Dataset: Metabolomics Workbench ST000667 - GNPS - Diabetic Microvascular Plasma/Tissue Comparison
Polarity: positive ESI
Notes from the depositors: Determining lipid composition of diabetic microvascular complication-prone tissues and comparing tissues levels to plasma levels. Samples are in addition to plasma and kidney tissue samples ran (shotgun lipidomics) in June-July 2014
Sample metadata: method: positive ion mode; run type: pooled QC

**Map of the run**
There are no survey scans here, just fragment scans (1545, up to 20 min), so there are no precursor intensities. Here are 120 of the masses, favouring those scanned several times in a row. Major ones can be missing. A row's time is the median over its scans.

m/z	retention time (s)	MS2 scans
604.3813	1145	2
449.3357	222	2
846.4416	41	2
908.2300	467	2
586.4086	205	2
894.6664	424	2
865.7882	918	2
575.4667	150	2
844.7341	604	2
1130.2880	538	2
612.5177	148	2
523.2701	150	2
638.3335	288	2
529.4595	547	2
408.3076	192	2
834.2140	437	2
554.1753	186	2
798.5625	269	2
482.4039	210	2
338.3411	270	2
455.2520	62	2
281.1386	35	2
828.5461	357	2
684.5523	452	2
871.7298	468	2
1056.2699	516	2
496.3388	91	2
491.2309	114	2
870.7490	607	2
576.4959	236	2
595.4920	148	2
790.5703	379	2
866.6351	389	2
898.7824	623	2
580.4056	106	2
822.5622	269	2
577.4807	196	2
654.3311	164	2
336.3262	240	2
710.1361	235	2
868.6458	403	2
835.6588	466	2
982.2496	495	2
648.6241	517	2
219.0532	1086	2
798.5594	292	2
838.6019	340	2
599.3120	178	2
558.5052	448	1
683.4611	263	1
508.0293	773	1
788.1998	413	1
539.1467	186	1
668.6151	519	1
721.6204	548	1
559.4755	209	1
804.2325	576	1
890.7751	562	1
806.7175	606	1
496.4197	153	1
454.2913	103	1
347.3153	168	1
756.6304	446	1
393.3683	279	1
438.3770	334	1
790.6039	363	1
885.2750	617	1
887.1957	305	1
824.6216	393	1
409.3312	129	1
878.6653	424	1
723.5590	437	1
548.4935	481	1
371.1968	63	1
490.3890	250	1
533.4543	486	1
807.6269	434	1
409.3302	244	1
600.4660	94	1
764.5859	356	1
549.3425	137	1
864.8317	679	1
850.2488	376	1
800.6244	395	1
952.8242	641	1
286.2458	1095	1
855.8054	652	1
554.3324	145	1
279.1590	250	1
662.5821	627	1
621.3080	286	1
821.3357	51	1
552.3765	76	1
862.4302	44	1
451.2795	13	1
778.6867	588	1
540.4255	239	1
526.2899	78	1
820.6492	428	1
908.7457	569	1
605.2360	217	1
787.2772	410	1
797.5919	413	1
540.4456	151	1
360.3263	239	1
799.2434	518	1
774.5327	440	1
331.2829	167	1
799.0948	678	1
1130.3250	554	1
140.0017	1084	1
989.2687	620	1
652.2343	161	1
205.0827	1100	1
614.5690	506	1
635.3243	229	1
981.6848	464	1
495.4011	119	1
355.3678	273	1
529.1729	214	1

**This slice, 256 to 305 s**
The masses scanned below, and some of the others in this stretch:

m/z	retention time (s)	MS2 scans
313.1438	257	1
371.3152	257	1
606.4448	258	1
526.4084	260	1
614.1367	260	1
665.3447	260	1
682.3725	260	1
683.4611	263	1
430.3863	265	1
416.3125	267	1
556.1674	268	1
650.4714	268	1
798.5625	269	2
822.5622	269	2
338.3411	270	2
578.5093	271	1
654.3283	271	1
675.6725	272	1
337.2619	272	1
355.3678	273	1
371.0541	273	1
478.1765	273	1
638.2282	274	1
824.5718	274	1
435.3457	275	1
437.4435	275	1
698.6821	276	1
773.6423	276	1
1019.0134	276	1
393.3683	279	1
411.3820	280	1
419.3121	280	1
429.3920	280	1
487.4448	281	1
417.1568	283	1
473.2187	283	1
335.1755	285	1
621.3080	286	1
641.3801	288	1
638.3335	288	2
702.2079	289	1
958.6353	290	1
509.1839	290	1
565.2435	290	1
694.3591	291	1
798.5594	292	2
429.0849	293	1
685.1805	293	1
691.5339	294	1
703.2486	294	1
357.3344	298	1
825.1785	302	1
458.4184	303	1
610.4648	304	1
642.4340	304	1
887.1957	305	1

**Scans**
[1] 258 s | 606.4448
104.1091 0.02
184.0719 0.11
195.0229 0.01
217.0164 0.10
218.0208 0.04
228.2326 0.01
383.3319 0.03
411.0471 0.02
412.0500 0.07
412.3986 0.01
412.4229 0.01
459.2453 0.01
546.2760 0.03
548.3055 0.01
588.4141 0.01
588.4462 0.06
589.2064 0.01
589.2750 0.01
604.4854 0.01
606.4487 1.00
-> Composition C32H65NO7P+; not identified further. This scan alone may not settle the call.

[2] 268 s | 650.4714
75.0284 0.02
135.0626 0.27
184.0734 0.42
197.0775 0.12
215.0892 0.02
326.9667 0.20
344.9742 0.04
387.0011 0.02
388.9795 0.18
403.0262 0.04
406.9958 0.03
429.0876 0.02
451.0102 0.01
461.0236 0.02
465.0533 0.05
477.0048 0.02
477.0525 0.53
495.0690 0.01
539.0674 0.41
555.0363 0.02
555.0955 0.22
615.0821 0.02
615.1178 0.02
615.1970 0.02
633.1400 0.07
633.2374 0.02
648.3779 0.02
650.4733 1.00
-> [M+H]+ of PC 26:0, C34H68NO8P (rule-based lipid annotation).
Fragment ions: m/z 184.0734 C5H15NO4P+; m/z 650.4733 C34H69NO8P+ precursor

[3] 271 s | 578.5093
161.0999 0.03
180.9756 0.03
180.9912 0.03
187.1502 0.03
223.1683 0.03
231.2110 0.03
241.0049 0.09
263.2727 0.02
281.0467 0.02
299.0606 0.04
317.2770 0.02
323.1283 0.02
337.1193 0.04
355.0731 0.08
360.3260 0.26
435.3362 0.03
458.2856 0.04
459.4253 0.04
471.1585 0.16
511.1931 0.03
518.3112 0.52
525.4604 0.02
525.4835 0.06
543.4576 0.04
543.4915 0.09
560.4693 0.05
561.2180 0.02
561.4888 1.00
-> Tentative composition C36H68NO4+.
Fragment ions: m/z 360.3260 C24H42NO+; m/z 561.4888 C36H65O4+ (NH3 lost)

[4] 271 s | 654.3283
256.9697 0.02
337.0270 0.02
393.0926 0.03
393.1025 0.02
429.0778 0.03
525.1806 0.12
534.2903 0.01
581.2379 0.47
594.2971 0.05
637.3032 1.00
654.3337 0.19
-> Tentatively CC(C)(C)c1ccc(OP2(=O)OCC3(CO2)COP(=O)(Oc2ccc(C(C)(C)C)cc2C(C)(C)C)OC3)c(C(C)(C)C)c1 or a related isomer (C33H50O8P2, [M+NH4]+).
Fragment ions: m/z 525.1806 C25H35O8P2+; m/z 637.3032 C33H51O8P2+ (NH3 lost); m/z 654.3337 C33H54NO8P2+ precursor
Structure candidates for C33H50O8P2 [M+NH4]+, most likely first: CC(C)(C)c1ccc(OP2(=O)OCC3(CO2)COP(=O)(Oc2ccc(C(C)(C)C)cc2C(C)(C)C)OC3)c(C(C)(C)C)c1 37%; something else 63%

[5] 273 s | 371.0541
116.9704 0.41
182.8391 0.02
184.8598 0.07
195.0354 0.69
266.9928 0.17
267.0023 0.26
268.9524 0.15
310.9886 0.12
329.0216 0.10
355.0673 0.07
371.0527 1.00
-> Reads as metal adduct ion. This scan alone may not settle the call.

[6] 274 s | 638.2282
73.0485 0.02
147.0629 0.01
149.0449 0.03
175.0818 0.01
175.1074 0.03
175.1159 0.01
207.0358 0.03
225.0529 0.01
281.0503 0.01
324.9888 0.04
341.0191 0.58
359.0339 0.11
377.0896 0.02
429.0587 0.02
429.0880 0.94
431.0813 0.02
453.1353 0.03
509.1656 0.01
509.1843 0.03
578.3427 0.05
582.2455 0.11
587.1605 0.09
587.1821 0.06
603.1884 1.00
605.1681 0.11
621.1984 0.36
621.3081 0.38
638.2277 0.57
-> Reads as siloxane background ion.

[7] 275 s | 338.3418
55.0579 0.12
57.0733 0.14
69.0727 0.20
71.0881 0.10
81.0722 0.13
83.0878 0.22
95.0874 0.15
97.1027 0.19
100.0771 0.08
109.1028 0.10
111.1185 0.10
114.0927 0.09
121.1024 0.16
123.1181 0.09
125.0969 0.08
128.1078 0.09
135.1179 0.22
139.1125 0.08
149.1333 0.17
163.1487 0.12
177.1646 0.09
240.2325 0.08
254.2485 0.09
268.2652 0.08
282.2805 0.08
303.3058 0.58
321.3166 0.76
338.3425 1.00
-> A weak lead: FA 22:1 amide, C22H43NO, [M+H]+.
Fragment ions: m/z 100.0771 C5H10NO+; m/z 114.0927 C6H12NO+; m/z 121.1024 C9H13+; m/z 123.1181 C9H15+; m/z 125.0969 C8H13O+; m/z 128.1078 C7H14NO+; m/z 135.1179 C10H15+; m/z 139.1125 C9H15O+; m/z 149.1333 C11H17+; m/z 163.1487 C12H19+; m/z 177.1646 C13H21+; m/z 240.2325 C15H30NO+ (C7H14 lost); m/z 254.2485 C16H32NO+ (C6H12 lost); m/z 268.2652 C17H34NO+ (C5H10 lost); m/z 282.2805 C18H36NO+ (C4H8 lost); m/z 303.3058 C22H39+ (H2O + NH3 lost); m/z 321.3166 C22H41O+ (NH3 lost); m/z 338.3425 C22H44NO+ precursor

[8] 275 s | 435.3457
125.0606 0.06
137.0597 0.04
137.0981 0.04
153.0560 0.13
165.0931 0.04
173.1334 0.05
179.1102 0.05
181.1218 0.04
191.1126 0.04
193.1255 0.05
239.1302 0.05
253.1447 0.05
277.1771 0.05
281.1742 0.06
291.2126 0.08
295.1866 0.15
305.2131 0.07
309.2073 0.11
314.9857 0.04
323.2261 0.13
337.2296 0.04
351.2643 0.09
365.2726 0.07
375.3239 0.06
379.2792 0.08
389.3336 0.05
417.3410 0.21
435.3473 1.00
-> Tentative composition C27H47O4+. This scan alone may not settle the call.

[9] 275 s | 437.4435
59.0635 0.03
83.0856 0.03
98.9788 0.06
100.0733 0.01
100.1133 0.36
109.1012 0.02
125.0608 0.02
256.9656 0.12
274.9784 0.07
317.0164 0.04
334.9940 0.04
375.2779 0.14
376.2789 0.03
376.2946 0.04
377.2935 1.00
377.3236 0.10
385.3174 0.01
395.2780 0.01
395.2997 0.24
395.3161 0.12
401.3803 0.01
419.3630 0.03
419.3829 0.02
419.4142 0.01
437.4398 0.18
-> Tentative composition C28H57N2O+. This scan alone may not settle the call.

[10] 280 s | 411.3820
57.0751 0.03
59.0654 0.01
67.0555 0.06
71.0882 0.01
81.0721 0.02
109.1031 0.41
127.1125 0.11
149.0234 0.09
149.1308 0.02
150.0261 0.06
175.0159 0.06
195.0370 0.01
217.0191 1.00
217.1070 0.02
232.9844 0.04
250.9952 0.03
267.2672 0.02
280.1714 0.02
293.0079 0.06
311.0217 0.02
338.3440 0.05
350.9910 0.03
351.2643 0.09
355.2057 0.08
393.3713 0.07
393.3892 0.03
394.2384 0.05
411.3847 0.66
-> Tentative composition C26H51O3+. This spectrum alone may not be enough to confirm it. Much of the strong signal is not assigned to this ion.

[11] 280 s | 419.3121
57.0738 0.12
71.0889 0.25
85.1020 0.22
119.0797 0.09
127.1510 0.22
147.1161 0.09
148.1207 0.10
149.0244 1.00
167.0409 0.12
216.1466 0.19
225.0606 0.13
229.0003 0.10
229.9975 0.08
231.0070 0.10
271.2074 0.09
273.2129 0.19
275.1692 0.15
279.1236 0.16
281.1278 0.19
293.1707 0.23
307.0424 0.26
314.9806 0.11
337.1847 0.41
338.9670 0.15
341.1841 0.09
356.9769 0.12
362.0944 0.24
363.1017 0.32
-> Tentative composition C26H43O4+.

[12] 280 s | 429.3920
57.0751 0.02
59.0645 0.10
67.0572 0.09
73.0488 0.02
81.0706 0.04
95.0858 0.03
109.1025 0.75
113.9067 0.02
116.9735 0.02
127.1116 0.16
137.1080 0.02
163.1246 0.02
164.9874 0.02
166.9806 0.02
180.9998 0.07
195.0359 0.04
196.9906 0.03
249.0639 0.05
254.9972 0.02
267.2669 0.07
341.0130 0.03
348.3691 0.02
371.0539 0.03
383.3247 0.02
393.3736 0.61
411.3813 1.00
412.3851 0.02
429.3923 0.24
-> Mass differences fit 2 H2O to 393.3736. Low-mass fragments fit 109.1025 C8H13+. No formula scored well. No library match.

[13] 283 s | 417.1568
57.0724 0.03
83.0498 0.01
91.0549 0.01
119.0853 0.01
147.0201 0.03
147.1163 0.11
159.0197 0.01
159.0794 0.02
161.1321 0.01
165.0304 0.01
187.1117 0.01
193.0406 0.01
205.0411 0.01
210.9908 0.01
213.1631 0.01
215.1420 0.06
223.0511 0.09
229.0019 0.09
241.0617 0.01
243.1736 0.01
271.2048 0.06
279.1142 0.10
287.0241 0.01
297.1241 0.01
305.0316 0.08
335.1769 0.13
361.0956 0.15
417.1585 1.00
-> Likely CC(C)(C)c1ccc(OP2OCC3(COP(O)OC3)CO2)c(C(C)(C)C)c1 (C19H30O6P2, [M+H]+). Class: Benzene and substituted derivatives.
Fragment ions: m/z 83.0498 C5H7O+; m/z 119.0853 C9H11+; m/z 147.0201 C5H8O3P+; m/z 147.1163 C11H15+; m/z 161.1321 C12H17+; m/z 187.1117 C13H15O+; m/z 213.1631 C16H21+; m/z 229.0019 C5H11O6P2+ from *OP1OCC2(COP(O)OC2)CO1; m/z 243.1736 C17H23O+; m/z 287.0241 C11H13O5P2+; m/z 335.1769 C19H28O3P+ (H3O3P lost); m/z 361.0956 C15H23O6P2+ (C4H8 lost); m/z 417.1585 C19H31O6P2+ precursor
Structure candidates for C19H30O6P2 [M+H]+, most likely first: CC(C)(C)c1ccc(OP2OCC3(COP(O)OC3)CO2)c(C(C)(C)C)c1 79%; something else 21%

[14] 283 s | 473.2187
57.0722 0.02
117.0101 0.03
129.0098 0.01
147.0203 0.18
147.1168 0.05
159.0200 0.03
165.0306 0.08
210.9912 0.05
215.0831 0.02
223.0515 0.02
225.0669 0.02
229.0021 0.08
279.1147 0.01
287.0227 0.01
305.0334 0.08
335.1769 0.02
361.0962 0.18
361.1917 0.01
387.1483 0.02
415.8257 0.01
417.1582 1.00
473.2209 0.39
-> Mass differences fit C4H8 to 417.1582. Low-mass fragments fit 147.1168 C11H15+. No formula scored well. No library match.

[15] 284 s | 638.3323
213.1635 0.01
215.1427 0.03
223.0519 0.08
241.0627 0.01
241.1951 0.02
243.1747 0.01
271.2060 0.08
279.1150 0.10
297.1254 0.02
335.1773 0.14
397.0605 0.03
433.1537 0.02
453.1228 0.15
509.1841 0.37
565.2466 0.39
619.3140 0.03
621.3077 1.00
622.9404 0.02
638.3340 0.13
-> Tentative composition C33H54NO7P2+.
Fragment ions: m/z 223.0519 C11H12O3P+; m/z 271.2060 C19H27O+; m/z 279.1150 C15H20O3P+; m/z 453.1228 C21H27O7P2+; m/z 509.1841 C25H35O7P2+; m/z 565.2466 C29H43O7P2+ (C4H11N lost); m/z 638.3340 C33H54NO7P2+ precursor
Structure candidates for C33H50O7P2 [M+NH4]+, most likely first: CC(C)(C)c1ccc(OP2OCC3(CO2)COP(=O)(Oc2ccc(C(C)(C)C)cc2C(C)(C)C)OC3)c(C(C)(C)C)c1 39%; something else 61%

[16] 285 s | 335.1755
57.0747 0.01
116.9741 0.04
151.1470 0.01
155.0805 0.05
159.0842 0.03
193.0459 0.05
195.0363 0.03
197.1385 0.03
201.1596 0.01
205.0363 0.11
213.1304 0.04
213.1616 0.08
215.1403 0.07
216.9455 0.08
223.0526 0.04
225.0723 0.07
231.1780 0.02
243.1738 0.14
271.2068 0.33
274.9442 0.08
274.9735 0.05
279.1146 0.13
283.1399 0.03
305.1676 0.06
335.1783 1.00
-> Mass differences fit CH2O to 305.1676, C4H8 to 279.1146. No formula scored well. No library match.

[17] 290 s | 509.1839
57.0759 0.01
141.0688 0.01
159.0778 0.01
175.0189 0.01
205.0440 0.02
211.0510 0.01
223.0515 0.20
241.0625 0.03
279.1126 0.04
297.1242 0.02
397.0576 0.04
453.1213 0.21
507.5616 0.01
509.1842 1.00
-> Reads as metal adduct ion.

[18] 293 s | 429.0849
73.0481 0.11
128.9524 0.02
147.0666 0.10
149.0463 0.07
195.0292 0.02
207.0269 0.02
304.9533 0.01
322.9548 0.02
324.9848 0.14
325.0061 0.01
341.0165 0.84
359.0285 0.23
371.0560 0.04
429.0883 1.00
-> Reads as siloxane background ion.

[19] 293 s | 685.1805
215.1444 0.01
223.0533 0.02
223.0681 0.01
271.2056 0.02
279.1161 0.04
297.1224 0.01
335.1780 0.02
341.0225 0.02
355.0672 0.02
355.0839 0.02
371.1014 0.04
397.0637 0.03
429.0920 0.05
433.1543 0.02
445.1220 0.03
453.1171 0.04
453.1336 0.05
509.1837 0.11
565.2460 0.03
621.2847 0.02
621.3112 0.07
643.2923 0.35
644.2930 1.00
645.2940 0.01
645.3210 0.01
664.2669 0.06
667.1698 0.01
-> Reads as siloxane background ion. This scan alone may not settle the call.

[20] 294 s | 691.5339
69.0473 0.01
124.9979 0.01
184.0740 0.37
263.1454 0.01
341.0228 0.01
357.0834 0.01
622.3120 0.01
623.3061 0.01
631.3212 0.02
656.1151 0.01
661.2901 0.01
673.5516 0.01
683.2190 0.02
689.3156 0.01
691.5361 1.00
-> A weak lead: SM 32:1;O3, C37H75N2O7P, [M+H]+. This scan alone may not settle the call.
Fragment ions: m/z 184.0740 C5H15NO4P+; m/z 691.5361 C37H76N2O7P+ precursor

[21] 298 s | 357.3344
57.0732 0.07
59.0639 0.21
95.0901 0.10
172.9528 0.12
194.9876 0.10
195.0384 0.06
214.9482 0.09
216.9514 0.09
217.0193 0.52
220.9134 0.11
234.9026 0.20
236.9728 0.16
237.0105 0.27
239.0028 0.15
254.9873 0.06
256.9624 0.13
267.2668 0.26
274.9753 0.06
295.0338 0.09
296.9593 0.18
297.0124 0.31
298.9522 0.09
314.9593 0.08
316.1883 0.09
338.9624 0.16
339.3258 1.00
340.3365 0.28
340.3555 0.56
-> Tentative composition C22H45O3+.

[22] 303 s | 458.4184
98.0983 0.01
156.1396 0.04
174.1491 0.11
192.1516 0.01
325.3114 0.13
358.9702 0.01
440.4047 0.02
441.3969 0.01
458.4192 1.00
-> Ion C27H56NO4+, likely [M+H]+ of C27H55NO4; structure open. Class: Fatty Acyls.
Fragment ions: m/z 156.1396 C9H18NO+; m/z 174.1491 C9H20NO2+; m/z 325.3114 C21H41O2+; m/z 441.3969 C27H53O4+ (NH3 lost); m/z 458.4192 C27H56NO4+ precursor
Structure candidates for C27H55NO4 [M+H]+, most likely first: CCCCCCCCCCCCCCCCCC(=O)OC(C)CN(CC(C)O)CC(C)O (in silico) 10%; something else 90%

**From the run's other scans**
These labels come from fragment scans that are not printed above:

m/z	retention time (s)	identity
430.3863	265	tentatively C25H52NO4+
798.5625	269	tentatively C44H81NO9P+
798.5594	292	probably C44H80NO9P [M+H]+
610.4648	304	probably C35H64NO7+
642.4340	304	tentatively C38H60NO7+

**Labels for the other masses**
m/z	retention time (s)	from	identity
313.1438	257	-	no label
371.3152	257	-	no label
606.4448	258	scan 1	probably C32H65NO7P+
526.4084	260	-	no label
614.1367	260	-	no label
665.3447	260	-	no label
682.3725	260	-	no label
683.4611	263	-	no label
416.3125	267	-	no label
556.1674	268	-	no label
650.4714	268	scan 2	PC 26:0, C34H68NO8P [M+H]+
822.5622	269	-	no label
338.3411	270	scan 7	tentatively FA 22:1 amide, C22H43NO [M+H]+, usually a lab contaminant
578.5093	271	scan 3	tentatively C36H68NO4+
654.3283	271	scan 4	tentatively CC(C)(C)c1ccc(OP2(=O)OCC3(CO2)COP(=O)(Oc2ccc(C(C)(C)C)cc2C(C)(C)C)OC3)c(C(C)(C)C)c1 or an isomer, C33H50O8P2 [M+NH4]+, usually a lab contaminant
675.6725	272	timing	probably [2M+H]+ of the molecule that gives 338.3411 (tentatively FA 22:1 amide), usually a lab contaminant
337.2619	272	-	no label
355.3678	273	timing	probably [M+NH4]+ of the molecule that gives 338.3411 (tentatively FA 22:1 amide), usually a lab contaminant
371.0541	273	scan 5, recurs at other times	probably a metal adduct ion (perhaps background, or a peak's tail)
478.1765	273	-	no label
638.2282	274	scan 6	probably a siloxane background ion
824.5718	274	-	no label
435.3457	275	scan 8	tentatively C27H47O4+
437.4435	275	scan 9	tentatively C28H57N2O+
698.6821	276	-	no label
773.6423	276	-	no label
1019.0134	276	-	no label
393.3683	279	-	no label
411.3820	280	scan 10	tentatively C26H51O3+ (the spectrum may be mixed)
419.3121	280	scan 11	tentatively C26H43O4+
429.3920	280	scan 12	no label
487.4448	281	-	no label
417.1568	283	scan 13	likely CC(C)(C)c1ccc(OP2OCC3(COP(O)OC3)CO2)c(C(C)(C)C)c1, C19H30O6P2 [M+H]+, usually a lab contaminant
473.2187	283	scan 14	no label
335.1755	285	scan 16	no label
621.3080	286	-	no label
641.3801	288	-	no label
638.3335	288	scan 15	tentatively C33H54NO7P2+
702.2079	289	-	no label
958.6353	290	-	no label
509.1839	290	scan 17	probably a metal adduct ion
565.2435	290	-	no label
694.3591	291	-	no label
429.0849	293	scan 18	probably a siloxane background ion
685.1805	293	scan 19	probably a siloxane background ion
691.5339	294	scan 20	tentatively SM 32:1;O3, C37H75N2O7P [M+H]+
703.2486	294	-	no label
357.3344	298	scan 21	tentatively C22H45O3+
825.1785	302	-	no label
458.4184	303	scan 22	probably C27H55NO4 [M+H]+
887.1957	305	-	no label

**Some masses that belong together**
- At 270 s, 3 masses probably come from one molecule, tentatively FA 22:1 amide (C22H43NO), usually a lab contaminant: 338.3411 [M+H]+, 355.3678 [M+NH4]+ and 675.6725 [2M+H]+.